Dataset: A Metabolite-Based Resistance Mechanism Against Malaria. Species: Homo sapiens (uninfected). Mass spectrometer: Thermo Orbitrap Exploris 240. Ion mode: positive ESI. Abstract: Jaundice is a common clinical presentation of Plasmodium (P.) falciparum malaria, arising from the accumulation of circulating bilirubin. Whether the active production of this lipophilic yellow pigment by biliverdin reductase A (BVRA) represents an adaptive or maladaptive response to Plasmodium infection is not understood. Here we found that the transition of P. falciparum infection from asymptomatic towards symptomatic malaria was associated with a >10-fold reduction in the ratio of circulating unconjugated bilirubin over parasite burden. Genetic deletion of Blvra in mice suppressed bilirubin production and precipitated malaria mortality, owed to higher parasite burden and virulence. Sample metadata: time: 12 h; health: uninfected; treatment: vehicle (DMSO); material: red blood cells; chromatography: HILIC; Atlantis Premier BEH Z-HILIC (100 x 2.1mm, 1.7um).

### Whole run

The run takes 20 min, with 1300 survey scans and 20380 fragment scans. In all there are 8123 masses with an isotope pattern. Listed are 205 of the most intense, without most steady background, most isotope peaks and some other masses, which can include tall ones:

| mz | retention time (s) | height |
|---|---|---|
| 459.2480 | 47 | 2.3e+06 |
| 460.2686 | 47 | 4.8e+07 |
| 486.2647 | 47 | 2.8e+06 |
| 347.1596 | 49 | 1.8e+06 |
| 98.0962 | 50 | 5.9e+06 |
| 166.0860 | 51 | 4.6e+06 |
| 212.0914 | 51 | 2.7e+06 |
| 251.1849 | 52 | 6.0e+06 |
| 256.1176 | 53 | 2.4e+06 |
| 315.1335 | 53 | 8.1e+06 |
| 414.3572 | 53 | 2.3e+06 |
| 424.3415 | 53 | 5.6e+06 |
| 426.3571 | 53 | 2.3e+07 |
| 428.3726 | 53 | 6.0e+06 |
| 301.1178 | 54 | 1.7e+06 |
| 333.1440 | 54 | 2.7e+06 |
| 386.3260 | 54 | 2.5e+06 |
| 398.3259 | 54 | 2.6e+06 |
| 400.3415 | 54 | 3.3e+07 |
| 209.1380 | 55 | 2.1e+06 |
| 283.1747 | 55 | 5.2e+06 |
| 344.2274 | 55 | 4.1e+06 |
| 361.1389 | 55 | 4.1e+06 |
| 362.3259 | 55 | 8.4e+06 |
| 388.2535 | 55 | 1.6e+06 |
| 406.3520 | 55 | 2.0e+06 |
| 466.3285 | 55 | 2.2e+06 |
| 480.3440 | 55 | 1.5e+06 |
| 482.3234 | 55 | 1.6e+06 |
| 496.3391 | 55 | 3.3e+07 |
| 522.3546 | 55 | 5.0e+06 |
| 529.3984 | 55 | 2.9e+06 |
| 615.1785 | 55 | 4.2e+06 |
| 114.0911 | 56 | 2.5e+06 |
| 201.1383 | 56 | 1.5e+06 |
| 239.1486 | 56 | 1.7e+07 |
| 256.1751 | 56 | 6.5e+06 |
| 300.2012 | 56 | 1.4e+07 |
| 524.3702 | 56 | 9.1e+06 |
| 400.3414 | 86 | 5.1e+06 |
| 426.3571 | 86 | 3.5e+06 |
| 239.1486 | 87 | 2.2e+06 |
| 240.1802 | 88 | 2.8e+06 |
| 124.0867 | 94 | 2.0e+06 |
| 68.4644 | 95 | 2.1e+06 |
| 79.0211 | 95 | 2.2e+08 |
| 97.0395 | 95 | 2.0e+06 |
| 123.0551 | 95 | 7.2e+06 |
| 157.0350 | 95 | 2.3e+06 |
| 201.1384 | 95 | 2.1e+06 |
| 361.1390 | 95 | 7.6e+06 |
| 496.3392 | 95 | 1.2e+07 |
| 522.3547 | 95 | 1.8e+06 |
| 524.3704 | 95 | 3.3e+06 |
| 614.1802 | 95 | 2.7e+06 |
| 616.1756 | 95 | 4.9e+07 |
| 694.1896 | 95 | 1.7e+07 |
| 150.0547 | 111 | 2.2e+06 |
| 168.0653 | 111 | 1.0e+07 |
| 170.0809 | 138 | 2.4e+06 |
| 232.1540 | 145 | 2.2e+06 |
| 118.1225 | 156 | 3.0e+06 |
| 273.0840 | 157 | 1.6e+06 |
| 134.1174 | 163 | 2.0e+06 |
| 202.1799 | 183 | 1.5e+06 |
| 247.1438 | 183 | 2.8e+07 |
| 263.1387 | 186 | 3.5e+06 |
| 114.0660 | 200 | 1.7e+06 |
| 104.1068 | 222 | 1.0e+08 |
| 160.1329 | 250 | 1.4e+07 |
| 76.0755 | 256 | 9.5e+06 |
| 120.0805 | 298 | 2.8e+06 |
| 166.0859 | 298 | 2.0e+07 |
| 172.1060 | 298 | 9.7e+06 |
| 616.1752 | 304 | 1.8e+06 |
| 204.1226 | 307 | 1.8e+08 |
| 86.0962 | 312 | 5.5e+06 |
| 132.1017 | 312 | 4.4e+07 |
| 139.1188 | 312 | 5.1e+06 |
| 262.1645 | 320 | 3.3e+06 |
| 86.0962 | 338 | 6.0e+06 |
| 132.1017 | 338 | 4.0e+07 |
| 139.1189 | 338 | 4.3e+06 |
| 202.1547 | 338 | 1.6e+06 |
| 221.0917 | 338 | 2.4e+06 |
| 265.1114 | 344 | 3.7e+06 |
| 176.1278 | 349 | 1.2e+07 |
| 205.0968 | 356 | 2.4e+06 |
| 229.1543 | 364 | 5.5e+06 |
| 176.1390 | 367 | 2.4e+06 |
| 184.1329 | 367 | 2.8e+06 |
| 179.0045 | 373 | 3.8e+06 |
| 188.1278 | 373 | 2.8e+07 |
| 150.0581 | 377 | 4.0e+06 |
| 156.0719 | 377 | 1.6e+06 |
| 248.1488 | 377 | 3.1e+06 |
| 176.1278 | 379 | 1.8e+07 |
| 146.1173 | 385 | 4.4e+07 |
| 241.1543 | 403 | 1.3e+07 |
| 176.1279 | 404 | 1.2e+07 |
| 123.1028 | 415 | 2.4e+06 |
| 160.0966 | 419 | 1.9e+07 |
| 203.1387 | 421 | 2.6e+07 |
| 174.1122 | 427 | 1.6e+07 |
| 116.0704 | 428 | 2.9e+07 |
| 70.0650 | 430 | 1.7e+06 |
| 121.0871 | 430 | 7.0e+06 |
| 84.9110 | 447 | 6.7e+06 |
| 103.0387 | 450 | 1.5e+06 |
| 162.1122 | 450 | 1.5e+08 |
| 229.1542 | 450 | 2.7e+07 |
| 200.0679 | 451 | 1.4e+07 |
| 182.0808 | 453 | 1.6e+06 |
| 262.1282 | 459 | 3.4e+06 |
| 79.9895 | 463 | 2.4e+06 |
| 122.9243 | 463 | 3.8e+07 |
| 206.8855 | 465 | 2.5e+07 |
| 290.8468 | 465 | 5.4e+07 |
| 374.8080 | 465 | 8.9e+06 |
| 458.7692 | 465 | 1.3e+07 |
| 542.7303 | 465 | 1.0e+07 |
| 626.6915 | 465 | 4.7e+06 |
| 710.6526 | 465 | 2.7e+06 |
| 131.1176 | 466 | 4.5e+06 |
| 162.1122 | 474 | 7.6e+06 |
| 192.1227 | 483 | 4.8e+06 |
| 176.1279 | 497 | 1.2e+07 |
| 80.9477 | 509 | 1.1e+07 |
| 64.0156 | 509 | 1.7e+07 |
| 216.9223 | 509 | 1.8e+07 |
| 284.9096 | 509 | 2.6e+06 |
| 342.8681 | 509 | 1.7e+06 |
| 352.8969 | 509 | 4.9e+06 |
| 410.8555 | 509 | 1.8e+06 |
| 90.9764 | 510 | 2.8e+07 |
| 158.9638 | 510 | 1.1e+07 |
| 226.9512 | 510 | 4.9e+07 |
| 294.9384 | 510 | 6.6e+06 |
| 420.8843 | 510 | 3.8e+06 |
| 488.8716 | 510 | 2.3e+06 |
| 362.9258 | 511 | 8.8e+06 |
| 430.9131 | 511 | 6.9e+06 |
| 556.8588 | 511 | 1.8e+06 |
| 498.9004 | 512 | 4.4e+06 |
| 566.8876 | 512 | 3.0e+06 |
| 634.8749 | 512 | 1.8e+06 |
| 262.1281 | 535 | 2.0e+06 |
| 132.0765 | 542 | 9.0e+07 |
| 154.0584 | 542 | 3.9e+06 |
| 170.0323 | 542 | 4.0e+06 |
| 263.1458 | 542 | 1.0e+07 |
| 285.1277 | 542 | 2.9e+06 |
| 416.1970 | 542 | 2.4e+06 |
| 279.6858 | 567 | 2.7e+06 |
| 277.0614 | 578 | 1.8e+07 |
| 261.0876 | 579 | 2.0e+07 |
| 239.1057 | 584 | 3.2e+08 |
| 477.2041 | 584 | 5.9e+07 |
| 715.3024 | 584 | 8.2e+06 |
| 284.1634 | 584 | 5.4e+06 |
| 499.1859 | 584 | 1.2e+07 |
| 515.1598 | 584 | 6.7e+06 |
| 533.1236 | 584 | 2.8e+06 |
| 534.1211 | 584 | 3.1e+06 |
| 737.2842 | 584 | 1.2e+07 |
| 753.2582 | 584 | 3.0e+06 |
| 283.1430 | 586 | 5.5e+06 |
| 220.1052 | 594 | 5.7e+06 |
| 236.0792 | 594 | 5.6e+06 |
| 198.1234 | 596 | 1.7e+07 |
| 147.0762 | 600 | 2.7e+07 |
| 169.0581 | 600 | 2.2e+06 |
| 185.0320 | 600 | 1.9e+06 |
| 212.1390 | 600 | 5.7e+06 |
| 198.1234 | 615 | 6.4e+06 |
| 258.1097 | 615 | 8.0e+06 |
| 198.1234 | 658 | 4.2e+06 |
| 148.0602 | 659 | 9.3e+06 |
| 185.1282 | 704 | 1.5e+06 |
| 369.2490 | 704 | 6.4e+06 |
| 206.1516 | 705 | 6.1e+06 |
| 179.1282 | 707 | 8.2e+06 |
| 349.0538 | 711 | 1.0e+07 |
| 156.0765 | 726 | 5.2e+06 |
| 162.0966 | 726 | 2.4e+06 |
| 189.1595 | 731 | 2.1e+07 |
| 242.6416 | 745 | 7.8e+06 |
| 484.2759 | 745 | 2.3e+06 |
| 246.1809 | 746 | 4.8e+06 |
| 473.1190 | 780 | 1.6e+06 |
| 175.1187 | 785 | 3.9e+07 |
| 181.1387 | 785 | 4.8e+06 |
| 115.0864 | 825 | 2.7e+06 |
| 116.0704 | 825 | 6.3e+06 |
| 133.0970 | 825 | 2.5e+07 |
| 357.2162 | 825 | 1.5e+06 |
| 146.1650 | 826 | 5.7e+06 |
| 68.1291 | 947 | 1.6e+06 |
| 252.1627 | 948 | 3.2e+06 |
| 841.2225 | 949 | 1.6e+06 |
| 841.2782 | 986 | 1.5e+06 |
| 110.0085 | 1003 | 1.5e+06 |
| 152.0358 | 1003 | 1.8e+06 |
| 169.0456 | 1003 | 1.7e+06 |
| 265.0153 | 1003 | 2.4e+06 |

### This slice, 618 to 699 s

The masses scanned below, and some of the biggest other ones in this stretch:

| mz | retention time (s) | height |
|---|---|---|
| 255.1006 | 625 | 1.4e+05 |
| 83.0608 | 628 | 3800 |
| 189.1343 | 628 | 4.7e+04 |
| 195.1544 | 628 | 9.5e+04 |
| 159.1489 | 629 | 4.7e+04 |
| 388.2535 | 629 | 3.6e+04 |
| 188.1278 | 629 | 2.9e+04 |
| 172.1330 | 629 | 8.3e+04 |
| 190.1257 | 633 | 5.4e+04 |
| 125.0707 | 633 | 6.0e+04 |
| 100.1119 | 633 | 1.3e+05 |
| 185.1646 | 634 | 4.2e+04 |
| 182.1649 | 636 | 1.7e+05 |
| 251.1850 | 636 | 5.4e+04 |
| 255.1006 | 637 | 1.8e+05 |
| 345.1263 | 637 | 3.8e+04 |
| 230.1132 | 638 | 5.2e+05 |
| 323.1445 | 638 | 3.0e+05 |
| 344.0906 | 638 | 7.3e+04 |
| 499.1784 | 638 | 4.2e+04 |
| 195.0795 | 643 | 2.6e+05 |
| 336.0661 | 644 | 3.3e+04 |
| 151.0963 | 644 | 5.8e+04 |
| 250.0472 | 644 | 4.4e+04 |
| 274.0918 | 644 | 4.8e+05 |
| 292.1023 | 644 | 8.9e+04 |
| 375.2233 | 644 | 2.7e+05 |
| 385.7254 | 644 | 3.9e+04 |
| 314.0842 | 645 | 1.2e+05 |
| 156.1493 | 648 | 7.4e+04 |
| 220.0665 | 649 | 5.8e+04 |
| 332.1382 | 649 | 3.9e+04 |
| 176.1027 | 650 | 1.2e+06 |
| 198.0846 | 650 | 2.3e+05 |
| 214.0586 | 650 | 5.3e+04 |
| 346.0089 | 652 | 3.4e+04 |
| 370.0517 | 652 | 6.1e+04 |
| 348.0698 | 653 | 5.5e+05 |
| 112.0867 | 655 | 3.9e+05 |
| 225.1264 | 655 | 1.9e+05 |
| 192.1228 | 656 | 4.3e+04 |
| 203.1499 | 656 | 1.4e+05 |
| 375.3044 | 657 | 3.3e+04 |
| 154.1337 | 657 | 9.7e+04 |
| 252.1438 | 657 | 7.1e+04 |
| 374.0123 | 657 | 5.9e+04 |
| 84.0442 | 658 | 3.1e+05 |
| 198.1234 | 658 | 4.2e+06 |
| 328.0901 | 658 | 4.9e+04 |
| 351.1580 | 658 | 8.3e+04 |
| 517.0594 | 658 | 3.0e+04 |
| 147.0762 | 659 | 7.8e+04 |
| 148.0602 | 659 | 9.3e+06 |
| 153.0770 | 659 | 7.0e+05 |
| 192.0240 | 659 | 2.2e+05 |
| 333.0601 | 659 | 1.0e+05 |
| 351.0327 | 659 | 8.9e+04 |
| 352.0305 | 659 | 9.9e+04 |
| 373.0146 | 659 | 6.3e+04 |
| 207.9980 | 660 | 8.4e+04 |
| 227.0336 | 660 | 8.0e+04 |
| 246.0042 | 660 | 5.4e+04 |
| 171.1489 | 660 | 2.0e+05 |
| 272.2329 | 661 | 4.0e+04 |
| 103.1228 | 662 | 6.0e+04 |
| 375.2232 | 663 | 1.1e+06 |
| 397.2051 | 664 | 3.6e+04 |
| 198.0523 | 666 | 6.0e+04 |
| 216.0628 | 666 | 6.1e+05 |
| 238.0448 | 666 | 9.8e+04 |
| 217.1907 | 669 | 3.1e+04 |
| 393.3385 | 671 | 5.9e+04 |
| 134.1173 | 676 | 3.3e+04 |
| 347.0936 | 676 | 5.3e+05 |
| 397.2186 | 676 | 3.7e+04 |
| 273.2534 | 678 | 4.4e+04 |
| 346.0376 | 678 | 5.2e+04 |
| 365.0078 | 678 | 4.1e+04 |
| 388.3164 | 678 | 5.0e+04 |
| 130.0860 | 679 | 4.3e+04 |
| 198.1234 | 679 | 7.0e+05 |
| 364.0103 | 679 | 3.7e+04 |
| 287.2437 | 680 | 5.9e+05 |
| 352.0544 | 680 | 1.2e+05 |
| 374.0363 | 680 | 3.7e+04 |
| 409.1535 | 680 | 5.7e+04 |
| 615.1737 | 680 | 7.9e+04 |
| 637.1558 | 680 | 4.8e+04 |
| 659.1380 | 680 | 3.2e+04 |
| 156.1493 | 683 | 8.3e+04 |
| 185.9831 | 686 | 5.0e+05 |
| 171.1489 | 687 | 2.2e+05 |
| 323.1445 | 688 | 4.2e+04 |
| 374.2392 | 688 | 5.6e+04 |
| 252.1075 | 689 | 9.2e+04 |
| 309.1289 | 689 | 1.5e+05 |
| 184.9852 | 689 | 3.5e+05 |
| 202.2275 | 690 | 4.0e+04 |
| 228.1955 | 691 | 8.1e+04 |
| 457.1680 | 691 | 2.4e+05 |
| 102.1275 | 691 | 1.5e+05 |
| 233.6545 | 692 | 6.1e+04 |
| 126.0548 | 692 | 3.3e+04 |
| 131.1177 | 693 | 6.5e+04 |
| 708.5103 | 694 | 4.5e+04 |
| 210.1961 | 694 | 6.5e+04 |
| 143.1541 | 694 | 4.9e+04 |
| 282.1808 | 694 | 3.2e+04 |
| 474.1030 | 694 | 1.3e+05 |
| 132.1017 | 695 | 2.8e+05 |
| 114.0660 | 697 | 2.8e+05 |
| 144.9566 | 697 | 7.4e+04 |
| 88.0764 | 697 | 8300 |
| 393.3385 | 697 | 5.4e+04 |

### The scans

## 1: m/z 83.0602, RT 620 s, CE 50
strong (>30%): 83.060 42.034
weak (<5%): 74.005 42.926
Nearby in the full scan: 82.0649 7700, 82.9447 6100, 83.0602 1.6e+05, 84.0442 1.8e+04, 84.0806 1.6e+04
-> The ion is C4H7N2+. Estimated probability 1.00.
Peak assignments: 42.034 C2H4N+ (loss of C2H3N) | 83.060 precursor

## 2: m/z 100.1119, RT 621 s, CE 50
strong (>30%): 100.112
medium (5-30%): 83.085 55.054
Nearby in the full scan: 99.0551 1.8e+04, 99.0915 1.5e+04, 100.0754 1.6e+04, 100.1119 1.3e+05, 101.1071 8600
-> The ion is C6H14N+. Estimated probability 1.00.
Peak assignments: 55.054 C4H7+ (loss of C2H7N) | 83.085 C6H11+ (loss of NH3) | 100.112 precursor

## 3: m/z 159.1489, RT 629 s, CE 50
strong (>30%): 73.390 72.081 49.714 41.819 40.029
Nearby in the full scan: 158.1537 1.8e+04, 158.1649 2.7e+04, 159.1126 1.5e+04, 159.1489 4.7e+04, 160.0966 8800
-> The ion is C8H19N2O+. This scan alone may not settle the call. Some main peaks are unassigned, so the spectrum may be mixed.

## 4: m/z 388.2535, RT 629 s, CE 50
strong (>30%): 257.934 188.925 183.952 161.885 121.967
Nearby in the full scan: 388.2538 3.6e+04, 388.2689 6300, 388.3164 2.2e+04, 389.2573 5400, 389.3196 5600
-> Tentative composition C16H38NO9+. This scan alone may not settle the call. Some main peaks are unassigned, so the spectrum may be mixed.

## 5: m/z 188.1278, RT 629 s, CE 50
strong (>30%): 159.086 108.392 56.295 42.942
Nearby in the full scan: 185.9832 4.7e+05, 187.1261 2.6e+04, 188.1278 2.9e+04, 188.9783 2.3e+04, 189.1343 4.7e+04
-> Tentative composition C9H18NO3+. This ion alone may not settle the call. Some main peaks are unassigned, so the spectrum may be mixed.

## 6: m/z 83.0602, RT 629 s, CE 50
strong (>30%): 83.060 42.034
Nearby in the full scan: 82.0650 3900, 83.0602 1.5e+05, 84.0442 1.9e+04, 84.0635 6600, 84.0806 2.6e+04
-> The ion is C4H7N2+. This scan alone may not settle the call. Estimated probability 0.98.
Peak assignments: 42.034 C2H4N+ (loss of C2H3N) | 83.060 precursor

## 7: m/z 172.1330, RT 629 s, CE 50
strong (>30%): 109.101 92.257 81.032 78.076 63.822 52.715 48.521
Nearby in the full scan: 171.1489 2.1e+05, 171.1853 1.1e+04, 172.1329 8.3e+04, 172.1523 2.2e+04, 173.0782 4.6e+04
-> The ion is C9H18NO2+. Some main peaks are unassigned, so the spectrum may be mixed.

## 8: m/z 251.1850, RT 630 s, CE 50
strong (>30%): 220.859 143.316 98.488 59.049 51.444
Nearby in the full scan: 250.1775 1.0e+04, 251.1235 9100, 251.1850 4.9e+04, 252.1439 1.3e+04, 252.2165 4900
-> The ion is C12H27O5+. This scan alone may not settle the call. Some main peaks are unassigned, so the spectrum may be mixed.

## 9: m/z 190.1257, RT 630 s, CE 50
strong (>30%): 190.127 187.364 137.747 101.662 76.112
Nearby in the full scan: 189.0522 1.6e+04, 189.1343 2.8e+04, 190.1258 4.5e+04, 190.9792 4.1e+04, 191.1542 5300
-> The ion is C9H20NOS+. This scan alone may not settle the call. Some main peaks are unassigned, so the spectrum may be mixed.

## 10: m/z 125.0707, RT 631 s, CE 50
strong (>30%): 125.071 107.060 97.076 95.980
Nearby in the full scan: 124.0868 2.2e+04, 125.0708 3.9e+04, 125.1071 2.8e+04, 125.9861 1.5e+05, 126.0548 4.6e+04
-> C6H9N2O+; most likely C6H8N2O as [M+H]+. No structure assigned. Estimated probability 0.85.
Peak assignments: 97.076 C5H9N2+ (loss of CO) | 107.060 C6H7N2+ (loss of H2O) | 125.071 precursor
Structure candidates for C6H8N2O [M+H]+, most likely first: 2,6-dimethyl-2H-pyrazin-5-one, CC1=NC(C)C=NC1=O, p=0.07 | N-(2,3-dihydropyridin-5-yl)formamide, O=CNC1=CCCN=C1, p=0.03 | other, p=0.90

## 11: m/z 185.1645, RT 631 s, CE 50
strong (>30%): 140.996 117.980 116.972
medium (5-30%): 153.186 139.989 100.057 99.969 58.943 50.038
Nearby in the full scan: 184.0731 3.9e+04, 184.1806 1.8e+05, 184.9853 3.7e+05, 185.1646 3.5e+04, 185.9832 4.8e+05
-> Reads as inorganic or metal-containing ion. This scan alone may not settle the call. Estimated probability 0.78. The spectrum may be mixed.

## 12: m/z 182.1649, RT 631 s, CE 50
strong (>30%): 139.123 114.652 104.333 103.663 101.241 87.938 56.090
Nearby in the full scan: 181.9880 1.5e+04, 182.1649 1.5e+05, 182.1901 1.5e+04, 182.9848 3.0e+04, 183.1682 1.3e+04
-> The ion is C10H20N3+. This scan alone may not settle the call. Some main peaks are unassigned, so the spectrum may be mixed.

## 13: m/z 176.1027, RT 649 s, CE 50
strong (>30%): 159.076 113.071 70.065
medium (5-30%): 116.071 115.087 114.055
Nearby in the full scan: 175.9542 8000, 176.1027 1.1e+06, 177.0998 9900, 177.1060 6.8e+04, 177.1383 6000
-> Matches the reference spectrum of Citrulline. Formula C6H13N3O3, ion [M+H]+, structure NC(=O)NCCCC(N)C(=O)O. Belongs to Organic acids and derivatives > Carboxylic acids and derivatives.
Peak assignments: 70.065 C4H8N+ (loss of C2H6N2O3) | 113.071 C5H9N2O+ (loss of CH5NO2) | 114.055 C5H8NO2+ (loss of CH6N2O) | 115.087 C5H11N2O+ (loss of CH3NO2) | 116.071 C5H10NO2+ (loss of CH4N2O) | 159.076 C6H11N2O3+ (loss of NH3)

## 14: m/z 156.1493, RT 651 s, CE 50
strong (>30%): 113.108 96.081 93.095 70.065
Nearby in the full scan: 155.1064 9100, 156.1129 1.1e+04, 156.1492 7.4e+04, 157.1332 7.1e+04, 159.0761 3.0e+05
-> C8H18N3+; most likely C8H17N3 as [M+H]+. No structure assigned. Estimated probability 0.90.
Peak assignments: 70.065 C4H8N+ (loss of C4H10N2) | 96.081 C6H10N+ (loss of C2H8N2) | 113.108 C6H13N2+ (loss of C2H5N)
Structure candidates for C8H17N3 [M+H]+, most likely first: 1-[2-(aziridin-1-yl)ethyl]piperazine, C1CN(CCN2CC2)CCN1, p=0.15 | other, p=0.85

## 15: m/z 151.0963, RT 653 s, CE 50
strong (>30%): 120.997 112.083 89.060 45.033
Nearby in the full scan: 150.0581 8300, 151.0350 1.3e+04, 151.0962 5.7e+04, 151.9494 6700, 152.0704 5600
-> C6H15O4+; most likely C6H14O4 as [M+H]+. No structure assigned. Estimated probability 0.95. Class: Organooxygen compounds.
Peak assignments: 45.033 C2H5O+ (loss of C4H10O3) | 89.060 C4H9O2+ (loss of C2H6O2)
Structure candidates for C6H14O4 [M+H]+, most likely first: Triethylene glycol, OCCOCCOCCO, p=0.48 | other, p=0.52

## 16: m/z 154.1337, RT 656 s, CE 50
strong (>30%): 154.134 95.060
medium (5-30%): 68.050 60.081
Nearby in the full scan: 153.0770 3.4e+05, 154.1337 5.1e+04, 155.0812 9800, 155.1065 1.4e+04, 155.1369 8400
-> The ion is C8H16N3+. Possibly formed in the source. Estimated probability 1.00.
Peak assignments: 60.081 C3H10N+ (loss of C5H6N2) | 68.050 C4H6N+ (loss of C4H10N2) | 95.060 C5H7N2+ (loss of C3H9N) | 154.134 precursor

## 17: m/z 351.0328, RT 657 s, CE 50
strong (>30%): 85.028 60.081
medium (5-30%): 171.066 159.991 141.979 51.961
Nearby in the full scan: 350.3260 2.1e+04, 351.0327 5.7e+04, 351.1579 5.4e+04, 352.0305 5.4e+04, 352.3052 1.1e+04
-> Unassigned. The spectrum may be mixed.

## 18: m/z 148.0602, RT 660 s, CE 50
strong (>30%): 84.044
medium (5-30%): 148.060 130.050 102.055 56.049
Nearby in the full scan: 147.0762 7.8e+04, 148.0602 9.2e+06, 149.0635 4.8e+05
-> [M+H]+, C5H9NO4, OC(=O)CCC(N)C(=O)O, glutamic acid [level 2]. (Organic acids and derivatives > Carboxylic acids and derivatives).
Peak assignments: 56.049 C3H6N+ (loss of C2H4O4) | 84.044 C4H6NO+ (loss of CH2O2 + H2O) | 102.055 C4H8NO2+ (loss of CH2O2) | 130.050 C5H8NO3+ (loss of H2O) | 148.060 precursor

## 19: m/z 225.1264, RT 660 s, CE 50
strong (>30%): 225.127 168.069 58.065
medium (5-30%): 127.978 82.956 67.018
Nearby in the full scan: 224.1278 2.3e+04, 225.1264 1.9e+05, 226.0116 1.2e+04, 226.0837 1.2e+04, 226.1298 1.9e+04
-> The ion is C8H21N2O3S+. Estimated probability 0.96.
Peak assignments: 58.065 C3H8N+ (loss of C5H13NO3S) | 67.018 C4H3O+ | 168.069 C5H14NO3S+ (loss of C3H7N) | 225.127 precursor

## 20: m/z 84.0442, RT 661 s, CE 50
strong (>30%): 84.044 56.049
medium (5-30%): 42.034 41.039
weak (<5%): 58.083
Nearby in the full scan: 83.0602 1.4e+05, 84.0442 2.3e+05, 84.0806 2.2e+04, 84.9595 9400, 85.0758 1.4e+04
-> Elutes with scan 18, whose fragments include this mass, so it may be a piece broken off in the ion source. From this scan alone: The ion is C4H6NO+. Possibly formed in the source. Estimated probability 1.00.
Peak assignments: 41.039 C3H5+ (loss of HNCO) | 42.034 C2H4N+ (loss of C2H2O) | 56.049 C3H6N+ (loss of CO) | 84.044 precursor

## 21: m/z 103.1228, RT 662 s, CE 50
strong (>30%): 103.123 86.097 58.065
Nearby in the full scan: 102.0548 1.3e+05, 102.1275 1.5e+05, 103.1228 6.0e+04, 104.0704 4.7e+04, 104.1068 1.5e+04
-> C5H15N2+; most likely C5H14N2 as [M+H]+. No structure assigned. Estimated probability 0.99. Class: Organonitrogen compounds.
Peak assignments: 58.065 C3H8N+ (loss of C2H7N) | 86.097 C5H12N+ (loss of NH3) | 103.123 precursor
Structure candidates for C5H14N2 [M+H]+, most likely first: Dimethylaminopropylamine, CN(C)CCCN, p=0.33 | N'-ethylpropane-1,3-diamine, CCNCCCN, p=0.04 | other, p=0.63

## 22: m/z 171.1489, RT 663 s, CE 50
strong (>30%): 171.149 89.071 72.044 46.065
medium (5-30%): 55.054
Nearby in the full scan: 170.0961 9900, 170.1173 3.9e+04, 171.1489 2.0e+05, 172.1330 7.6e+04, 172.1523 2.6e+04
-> C9H19N2O+; most likely C9H18N2O as [M+H]+. No structure assigned. Estimated probability 0.99. Class: Organic carbonic acids and derivatives.
Peak assignments: 46.065 C2H8N+ (loss of C7H11NO) | 55.054 C4H7+ (loss of C5H12N2O) | 72.044 C3H6NO+ (loss of C6H13N) | 89.071 C3H9N2O+ (loss of C6H10) | 171.149 precursor
Structure candidates for C9H18N2O [M+H]+, most likely first: 3-Cyclohexyl-1,1-dimethylurea, CN(C)C(=O)NC1CCCCC1, p=0.31 | other, p=0.69

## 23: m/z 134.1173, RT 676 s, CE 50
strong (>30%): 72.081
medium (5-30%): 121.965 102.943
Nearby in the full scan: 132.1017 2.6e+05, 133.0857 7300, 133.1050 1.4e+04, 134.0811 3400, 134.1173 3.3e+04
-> C6H16NO2+; most likely C6H15NO2 as [M+H]+. No structure assigned. Estimated probability 0.91.
Peak assignments: 72.081 C4H10N+ (loss of C2H6O2)

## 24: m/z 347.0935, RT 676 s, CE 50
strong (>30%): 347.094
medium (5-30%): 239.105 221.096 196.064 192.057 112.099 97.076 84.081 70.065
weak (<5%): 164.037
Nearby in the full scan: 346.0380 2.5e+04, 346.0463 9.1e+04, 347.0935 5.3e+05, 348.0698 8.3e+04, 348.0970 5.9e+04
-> C10H23N2O7S2+; most likely C10H22N2O7S2 as [M+H]+. No structure assigned. Estimated probability 0.97. Class: Diazinanes.
Peak assignments: 70.065 C4H8N+ | 84.081 C5H10N+ | 97.076 C5H9N2+ | 164.037 C5H10NO3S+ (loss of C5H13NO4S) | 196.064 C6H14NO4S+ (loss of C4H9NO3S) | 221.096 C8H17N2O3S+ (loss of C2H6O4S) | 239.105 C8H19N2O4S+ (loss of C2H4O3S) | 347.094 precursor
Structure candidates for C10H22N2O7S2 [M+H]+, most likely first: O=S(=O)(O)CCOCCN1CCN(CCS(=O)(=O)O)CC1 (in silico), p=0.21 | O=S(=O)(O)CCOS(=O)(=O)CCN1CCN(CCO)CC1, p=0.05 | other, p=0.74

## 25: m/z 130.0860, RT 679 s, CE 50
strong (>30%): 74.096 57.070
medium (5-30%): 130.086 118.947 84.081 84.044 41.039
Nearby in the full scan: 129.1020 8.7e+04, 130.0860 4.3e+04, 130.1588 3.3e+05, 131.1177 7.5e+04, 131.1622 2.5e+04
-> C6H12NO2+; most likely C6H11NO2 as [M+H]+. No structure assigned. Estimated probability 0.92.
Peak assignments: 41.039 C3H5+ (loss of C3H7NO2) | 57.070 C4H9+ (loss of C2H3NO2) | 74.096 C4H12N+ (loss of C2O2) | 84.044 C4H6NO+ (loss of C2H6O) | 84.081 C5H10N+ (loss of CH2O2) | 130.086 precursor
Structure candidates for C6H11NO2 [M+H]+, most likely first: Pipecolic acid, O=C(O)C1CCCCN1, p=0.37 | N-(2-methylpropyl)-2-oxoacetamide, CC(C)CNC(=O)C=O, p=0.04 | other, p=0.59

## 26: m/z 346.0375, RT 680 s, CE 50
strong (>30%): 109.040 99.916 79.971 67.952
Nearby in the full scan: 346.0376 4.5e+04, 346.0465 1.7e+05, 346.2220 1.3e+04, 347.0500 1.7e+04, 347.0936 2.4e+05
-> Reads as inorganic or metal-containing ion. Estimated probability 0.65. The spectrum may be mixed.

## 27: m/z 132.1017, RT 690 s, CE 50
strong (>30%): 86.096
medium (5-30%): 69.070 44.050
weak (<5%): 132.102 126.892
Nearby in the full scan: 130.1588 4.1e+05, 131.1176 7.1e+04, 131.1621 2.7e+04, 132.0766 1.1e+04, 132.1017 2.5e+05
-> [M+H]+ of C6H13NO2; probably Leucine, CC(C)CC(N)C(=O)O or a near isomer. Estimated probability 0.82. Class: Carboxylic acids and derivatives.
Peak assignments: 44.050 C2H6N+ (loss of C4H8O2) | 69.070 C5H9+ (loss of CH5NO2) | 86.096 C5H12N+ (loss of CH2O2) | 132.102 precursor

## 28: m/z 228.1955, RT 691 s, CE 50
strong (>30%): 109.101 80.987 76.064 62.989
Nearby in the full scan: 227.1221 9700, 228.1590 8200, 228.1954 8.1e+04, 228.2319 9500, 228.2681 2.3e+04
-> The ion is C13H26NO2+. Some main peaks are unassigned, so the spectrum may be mixed.

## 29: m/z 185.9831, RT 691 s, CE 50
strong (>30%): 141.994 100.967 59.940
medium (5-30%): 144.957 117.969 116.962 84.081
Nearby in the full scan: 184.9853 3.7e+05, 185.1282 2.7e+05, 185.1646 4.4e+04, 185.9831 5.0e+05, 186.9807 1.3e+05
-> Reads as inorganic or metal-containing ion. Estimated probability 0.80.

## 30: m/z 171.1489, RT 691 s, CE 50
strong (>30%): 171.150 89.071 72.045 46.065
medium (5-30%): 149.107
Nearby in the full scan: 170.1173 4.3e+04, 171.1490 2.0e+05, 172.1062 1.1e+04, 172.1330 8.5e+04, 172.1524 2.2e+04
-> C9H19N2O+; most likely C9H18N2O as [M+H]+. No structure assigned. Estimated probability 0.82. Class: Organic carbonic acids and derivatives.
Peak assignments: 46.065 C2H8N+ (loss of C7H11NO) | 72.045 C3H6NO+ (loss of C6H13N) | 89.071 C3H9N2O+ (loss of C6H10) | 171.150 precursor
Structure candidates for C9H18N2O [M+H]+, most likely first: 3-Cyclohexyl-1,1-dimethylurea, CN(C)C(=O)NC1CCCCC1, p=0.27 | other, p=0.73

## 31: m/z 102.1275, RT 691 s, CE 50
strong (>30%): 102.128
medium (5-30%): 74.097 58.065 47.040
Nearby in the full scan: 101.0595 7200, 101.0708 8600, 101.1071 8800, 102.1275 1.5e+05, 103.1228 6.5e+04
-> C6H16N+; most likely C6H15N as [M+H]+. No structure assigned. Estimated probability 0.83. Class: Organonitrogen compounds.
Peak assignments: 58.065 C3H8N+ (loss of C3H8) | 74.097 C4H12N+ (loss of C2H4) | 102.128 precursor
Structure candidates for C6H15N [M+H]+, most likely first: Triethylamine, CCN(CC)CC, p=0.41 | hexylamine, CCCCCCN, p=0.25 | methanidyl(pentan-2-yl)azanium, [CH2-][NH2+]C(C)CCC, p=0.05 | other, p=0.29

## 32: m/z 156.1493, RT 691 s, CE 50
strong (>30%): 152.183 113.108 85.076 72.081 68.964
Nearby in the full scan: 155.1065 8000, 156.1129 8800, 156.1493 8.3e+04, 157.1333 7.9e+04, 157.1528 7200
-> C8H18N3+; most likely C8H17N3 as [M+H]+. No structure assigned. Estimated probability 0.70.
Peak assignments: 72.081 C4H10N+ (loss of C4H8N2) | 85.076 C4H9N2+ (loss of C4H9N) | 113.108 C6H13N2+ (loss of C2H5N)
Structure candidates for C8H17N3 [M+H]+, most likely first: 3-(ethylidenehydrazinylidene)-N-propylpropan-1-amine, CC=NN=CCCNCCC, p=0.14 | 1,4,7-triazabicyclo[5.2.2]undecane, C1CN2CCN(CCN1)CC2, p=0.05 | other, p=0.81

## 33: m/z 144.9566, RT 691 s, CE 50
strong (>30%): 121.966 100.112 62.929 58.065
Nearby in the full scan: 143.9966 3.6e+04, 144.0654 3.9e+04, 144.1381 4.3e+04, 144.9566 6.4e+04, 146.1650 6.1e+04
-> Reads as inorganic or metal-containing ion. Estimated probability 0.80. The spectrum may be mixed.

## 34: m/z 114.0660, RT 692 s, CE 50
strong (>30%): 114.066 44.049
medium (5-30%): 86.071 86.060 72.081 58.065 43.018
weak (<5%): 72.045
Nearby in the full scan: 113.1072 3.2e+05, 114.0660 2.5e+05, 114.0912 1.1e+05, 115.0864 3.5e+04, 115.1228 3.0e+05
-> Likely Creatinine, CN1CC(=O)NC1=N (C4H7N3O, [M+H]+). Estimated probability 0.87. Class: Carboxylic acids and derivatives.
Peak assignments: 43.018 C2H3O+ (loss of C2H5N3) | 44.049 C2H6N+ (loss of C2H2N2O) | 58.065 C3H8N+ (loss of CN2O) | 72.045 C3H6NO+ (loss of CH2N2) | 86.071 C3H8N3+ (loss of CO) | 114.066 precursor
Structure candidates for C4H7N3O [M+H]+, most likely first: Creatinine, CN1CC(=O)NC1=N, p=0.87 | other, p=0.13

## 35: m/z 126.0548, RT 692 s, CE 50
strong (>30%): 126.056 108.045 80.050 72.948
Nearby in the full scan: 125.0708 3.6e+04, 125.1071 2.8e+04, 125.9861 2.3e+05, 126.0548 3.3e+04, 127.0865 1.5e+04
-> C6H8NO2+; most likely C6H7NO2 as [M+H]+. No structure assigned. Estimated probability 0.79. The spectrum may be mixed.
Peak assignments: 80.050 C5H6N+ (loss of CH2O2) | 108.045 C6H6NO+ (loss of H2O) | 126.056 precursor

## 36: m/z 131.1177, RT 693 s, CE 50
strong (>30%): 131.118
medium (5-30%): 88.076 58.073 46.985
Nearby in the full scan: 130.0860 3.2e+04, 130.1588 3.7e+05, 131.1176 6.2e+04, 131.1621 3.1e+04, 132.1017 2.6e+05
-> C6H15N2O+; most likely C6H14N2O as [M+H]+. No structure assigned.

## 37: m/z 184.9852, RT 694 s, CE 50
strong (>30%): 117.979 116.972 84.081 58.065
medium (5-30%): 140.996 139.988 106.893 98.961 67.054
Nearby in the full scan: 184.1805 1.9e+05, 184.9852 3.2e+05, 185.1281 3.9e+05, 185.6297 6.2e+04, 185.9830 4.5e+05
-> Reads as inorganic or metal-containing ion. This scan alone may not settle the call. Estimated probability 0.78. The spectrum may be mixed.

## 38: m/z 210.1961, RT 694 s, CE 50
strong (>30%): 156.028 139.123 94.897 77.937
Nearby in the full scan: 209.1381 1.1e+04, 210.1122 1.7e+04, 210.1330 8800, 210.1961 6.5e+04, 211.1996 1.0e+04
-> Tentative composition C12H24N3+. This scan alone may not settle the call. Some main peaks are unassigned, so the spectrum may be mixed.

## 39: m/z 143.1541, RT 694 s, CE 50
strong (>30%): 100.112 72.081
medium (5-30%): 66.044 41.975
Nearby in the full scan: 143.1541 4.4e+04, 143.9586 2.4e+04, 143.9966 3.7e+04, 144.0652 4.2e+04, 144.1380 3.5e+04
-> C8H19N2+; most likely C8H18N2 as [M+H]+. No structure assigned. Estimated probability 0.83.
Peak assignments: 72.081 C4H10N+ (loss of C4H9N) | 100.112 C6H14N+ (loss of C2H5N)

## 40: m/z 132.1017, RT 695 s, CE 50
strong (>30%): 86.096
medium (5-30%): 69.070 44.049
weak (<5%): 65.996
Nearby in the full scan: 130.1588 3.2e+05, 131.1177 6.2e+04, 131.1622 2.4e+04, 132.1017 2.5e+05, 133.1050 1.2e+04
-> [M+H]+ of C6H13NO2; probably Leucine, CC(C)CC(N)C(=O)O or a near isomer. Estimated probability 0.82. Class: Carboxylic acids and derivatives.
Peak assignments: 44.049 C2H6N+ (loss of C4H8O2) | 69.070 C5H9+ (loss of CH5NO2) | 86.096 C5H12N+ (loss of CH2O2)

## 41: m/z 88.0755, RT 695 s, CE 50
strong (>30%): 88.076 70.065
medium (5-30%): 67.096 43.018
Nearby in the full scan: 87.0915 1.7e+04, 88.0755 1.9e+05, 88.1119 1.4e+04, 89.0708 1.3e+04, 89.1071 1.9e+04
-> C4H10NO+; most likely C4H9NO as [M+H]+. No structure assigned. Estimated probability 0.86.
Peak assignments: 43.018 C2H3O+ (loss of C2H7N) | 70.065 C4H8N+ (loss of H2O) | 88.076 precursor
Structure candidates for C4H9NO [M+H]+, most likely first: 3-aminobut-3-en-2-ol, C=C(N)C(C)O, p=0.10 | 2-(1-Aziridinyl)ethanol, OCCN1CC1, p=0.06 | (1-methylaziridin-2-yl)methanol, CN1CC1CO, p=0.04 | other, p=0.80

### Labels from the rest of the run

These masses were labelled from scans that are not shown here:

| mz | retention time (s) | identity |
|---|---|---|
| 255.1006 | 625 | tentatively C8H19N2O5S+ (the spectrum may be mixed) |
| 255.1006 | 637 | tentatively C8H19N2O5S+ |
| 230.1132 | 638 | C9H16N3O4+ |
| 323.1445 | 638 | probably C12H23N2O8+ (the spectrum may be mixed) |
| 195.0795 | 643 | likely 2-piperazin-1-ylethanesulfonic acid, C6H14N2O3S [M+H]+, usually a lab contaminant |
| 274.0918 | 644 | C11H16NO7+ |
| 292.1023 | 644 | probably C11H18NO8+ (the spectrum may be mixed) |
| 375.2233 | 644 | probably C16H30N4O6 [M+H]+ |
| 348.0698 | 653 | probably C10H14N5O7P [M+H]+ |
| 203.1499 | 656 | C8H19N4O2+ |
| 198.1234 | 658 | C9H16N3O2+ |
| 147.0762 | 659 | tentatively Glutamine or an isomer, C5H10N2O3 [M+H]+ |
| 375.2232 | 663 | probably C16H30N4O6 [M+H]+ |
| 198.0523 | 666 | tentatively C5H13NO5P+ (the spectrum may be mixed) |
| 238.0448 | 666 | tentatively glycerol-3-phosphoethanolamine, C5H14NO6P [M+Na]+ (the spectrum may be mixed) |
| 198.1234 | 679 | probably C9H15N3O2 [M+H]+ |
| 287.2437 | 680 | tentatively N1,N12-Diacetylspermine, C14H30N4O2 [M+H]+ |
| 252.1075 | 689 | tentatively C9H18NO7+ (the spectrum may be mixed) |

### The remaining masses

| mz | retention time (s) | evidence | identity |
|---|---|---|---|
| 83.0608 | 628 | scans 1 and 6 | C4H7N2+ |
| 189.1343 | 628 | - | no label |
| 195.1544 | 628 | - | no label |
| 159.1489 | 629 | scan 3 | probably C8H19N2O+ (the spectrum may be mixed) |
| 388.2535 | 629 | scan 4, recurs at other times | tentatively C16H38NO9+ (the spectrum may be mixed) (perhaps background, or a peak's tail) |
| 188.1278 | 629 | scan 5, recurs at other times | tentatively C9H18NO3+ (the spectrum may be mixed) (perhaps background, or a peak's tail) |
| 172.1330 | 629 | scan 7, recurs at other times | probably C9H18NO2+ (the spectrum may be mixed) (perhaps background, or a peak's tail) |
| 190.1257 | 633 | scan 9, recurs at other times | probably C9H20NOS+ (the spectrum may be mixed) (perhaps background, or a peak's tail) |
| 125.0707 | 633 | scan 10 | probably C6H8N2O [M+H]+ |
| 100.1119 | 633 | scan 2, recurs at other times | C6H14N+ (perhaps background, or a peak's tail) |
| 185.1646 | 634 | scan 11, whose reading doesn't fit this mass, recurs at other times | no label (perhaps background, or a peak's tail) |
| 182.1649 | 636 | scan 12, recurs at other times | probably C10H20N3+ (the spectrum may be mixed) (perhaps background, or a peak's tail) |
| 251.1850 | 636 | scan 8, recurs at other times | probably C12H27O5+ (the spectrum may be mixed) (perhaps background, or a peak's tail) |
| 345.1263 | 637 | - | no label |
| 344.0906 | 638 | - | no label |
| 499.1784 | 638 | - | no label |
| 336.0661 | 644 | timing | probably [M+2Na-H]+ of the molecule that gives 292.1023 (C11H17NO8) |
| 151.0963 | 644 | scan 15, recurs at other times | probably C6H14O4 [M+H]+ (perhaps background, or a peak's tail) |
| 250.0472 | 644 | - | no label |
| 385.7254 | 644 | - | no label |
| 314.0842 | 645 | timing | probably [M+Na]+ of the molecule that gives 292.1023 (C11H17NO8) |
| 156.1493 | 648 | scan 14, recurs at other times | probably C8H17N3 [M+H]+ (perhaps background, or a peak's tail) |
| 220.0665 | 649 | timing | probably [M+2Na-H]+ of the molecule that gives 176.1027 (putatively Citrulline) |
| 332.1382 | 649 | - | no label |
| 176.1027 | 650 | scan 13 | putatively Citrulline, C6H13N3O3 [M+H]+ |
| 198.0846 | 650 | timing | probably [M+Na]+ of the molecule that gives 176.1027 (putatively Citrulline) |
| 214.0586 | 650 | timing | probably [M+K]+ of the molecule that gives 176.1027 (putatively Citrulline) |
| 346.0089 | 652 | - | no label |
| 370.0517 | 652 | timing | probably [M+Na]+ of the molecule that gives 348.0698 (C10H14N5O7P) |
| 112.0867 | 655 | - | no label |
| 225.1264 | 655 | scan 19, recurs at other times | C8H21N2O3S+ (perhaps background, or a peak's tail) |
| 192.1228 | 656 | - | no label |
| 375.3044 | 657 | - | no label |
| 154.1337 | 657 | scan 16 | C8H16N3+ |
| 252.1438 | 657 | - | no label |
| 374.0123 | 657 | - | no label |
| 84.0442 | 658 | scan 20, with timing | C4H6NO+, probably an in-source fragment of the molecule that gives 148.0602 (putatively glutamic acid) |
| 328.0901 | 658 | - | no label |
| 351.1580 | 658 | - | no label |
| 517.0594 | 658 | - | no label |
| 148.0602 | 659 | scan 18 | putatively glutamic acid, C5H9NO4 [M+H]+ |
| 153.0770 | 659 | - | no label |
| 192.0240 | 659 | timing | probably [M+2Na-H]+ of the molecule that gives 148.0602 (putatively glutamic acid) |
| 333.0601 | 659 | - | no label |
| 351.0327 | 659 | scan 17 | no label |
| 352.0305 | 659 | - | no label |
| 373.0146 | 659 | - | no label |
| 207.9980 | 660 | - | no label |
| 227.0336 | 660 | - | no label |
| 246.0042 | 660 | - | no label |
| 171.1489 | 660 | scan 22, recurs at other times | probably C9H18N2O [M+H]+ (perhaps background, or a peak's tail) |
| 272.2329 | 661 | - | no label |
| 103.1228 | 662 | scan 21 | probably C5H14N2 [M+H]+ |
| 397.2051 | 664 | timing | probably [M+Na]+ of the molecule that gives 375.2232 (C16H30N4O6) |
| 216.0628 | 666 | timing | probably [M+H]+ of the molecule that gives 238.0448 (tentatively glycerol-3-phosphoethanolamine) |
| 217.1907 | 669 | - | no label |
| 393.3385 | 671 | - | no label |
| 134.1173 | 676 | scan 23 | probably C6H15NO2 [M+H]+ |
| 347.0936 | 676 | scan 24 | probably C10H22N2O7S2 [M+H]+ |
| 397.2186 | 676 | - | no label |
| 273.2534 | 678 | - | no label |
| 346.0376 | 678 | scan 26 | probably an inorganic or metal-containing ion |
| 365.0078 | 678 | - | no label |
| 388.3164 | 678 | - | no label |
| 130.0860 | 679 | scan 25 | probably C6H11NO2 [M+H]+ |
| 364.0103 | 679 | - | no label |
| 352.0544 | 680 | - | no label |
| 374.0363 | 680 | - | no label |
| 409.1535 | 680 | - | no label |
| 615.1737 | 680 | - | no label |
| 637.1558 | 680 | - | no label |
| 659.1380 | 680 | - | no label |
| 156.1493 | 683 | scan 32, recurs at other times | probably C8H17N3 [M+H]+ (perhaps background, or a peak's tail) |
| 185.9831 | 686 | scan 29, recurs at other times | probably an inorganic or metal-containing ion (perhaps background, or a peak's tail) |
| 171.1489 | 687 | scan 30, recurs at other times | probably C9H18N2O [M+H]+ (perhaps background, or a peak's tail) |
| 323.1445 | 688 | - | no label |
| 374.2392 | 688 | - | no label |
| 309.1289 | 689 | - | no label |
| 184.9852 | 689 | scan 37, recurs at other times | probably an inorganic or metal-containing ion (perhaps background, or a peak's tail) |
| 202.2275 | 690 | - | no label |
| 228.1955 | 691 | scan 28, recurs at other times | probably C13H26NO2+ (the spectrum may be mixed) (perhaps background, or a peak's tail) |
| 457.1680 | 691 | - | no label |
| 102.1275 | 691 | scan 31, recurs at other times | probably C6H15N [M+H]+ (perhaps background, or a peak's tail) |
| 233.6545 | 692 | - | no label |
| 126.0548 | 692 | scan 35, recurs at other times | probably C6H7NO2 [M+H]+ (the spectrum may be mixed) (perhaps background, or a peak's tail) |
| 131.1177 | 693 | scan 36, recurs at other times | probably C6H14N2O [M+H]+ (perhaps background, or a peak's tail) |
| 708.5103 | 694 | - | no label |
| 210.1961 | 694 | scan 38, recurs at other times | tentatively C12H24N3+ (the spectrum may be mixed) (perhaps background, or a peak's tail) |
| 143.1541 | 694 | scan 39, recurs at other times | probably C8H18N2 [M+H]+ (perhaps background, or a peak's tail) |
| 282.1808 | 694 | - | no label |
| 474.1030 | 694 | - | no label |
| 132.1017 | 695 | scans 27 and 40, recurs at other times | likely Leucine or an isomer, C6H13NO2 [M+H]+ (perhaps background, or a peak's tail) |
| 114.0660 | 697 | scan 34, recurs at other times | likely Creatinine, C4H7N3O [M+H]+ (perhaps background, or a peak's tail) |
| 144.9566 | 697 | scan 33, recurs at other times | probably an inorganic or metal-containing ion (perhaps background, or a peak's tail) |
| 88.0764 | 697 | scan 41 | probably C4H9NO [M+H]+ |
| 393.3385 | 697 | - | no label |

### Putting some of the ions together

- At 644 s, 3 masses probably come from one molecule, C11H17NO8: 292.1023 [M+H]+, 314.0842 [M+Na]+ and 336.0661 [M+2Na-H]+.
- At 650 s, 4 masses probably come from one molecule, putatively Citrulline (C6H13N3O3): 176.1027 [M+H]+, 198.0846 [M+Na]+, 214.0586 [M+K]+ and 220.0665 [M+2Na-H]+.
- At 653 s, 2 masses probably come from one molecule, C10H14N5O7P: 348.0698 [M+H]+ and 370.0517 [M+Na]+.
- At 659 s, 3 masses probably come from one molecule, putatively glutamic acid (C5H9NO4): 148.0602 [M+H]+, 192.0240 [M+2Na-H]+ and 84.0442 fragment.
- At 663 s, 2 masses probably come from one molecule, C16H30N4O6: 375.2232 [M+H]+ and 397.2051 [M+Na]+.
- At 666 s, 2 masses probably come from one molecule, tentatively glycerol-3-phosphoethanolamine (C5H14NO6P): 238.0448 [M+Na]+ and 216.0628 [M+H]+.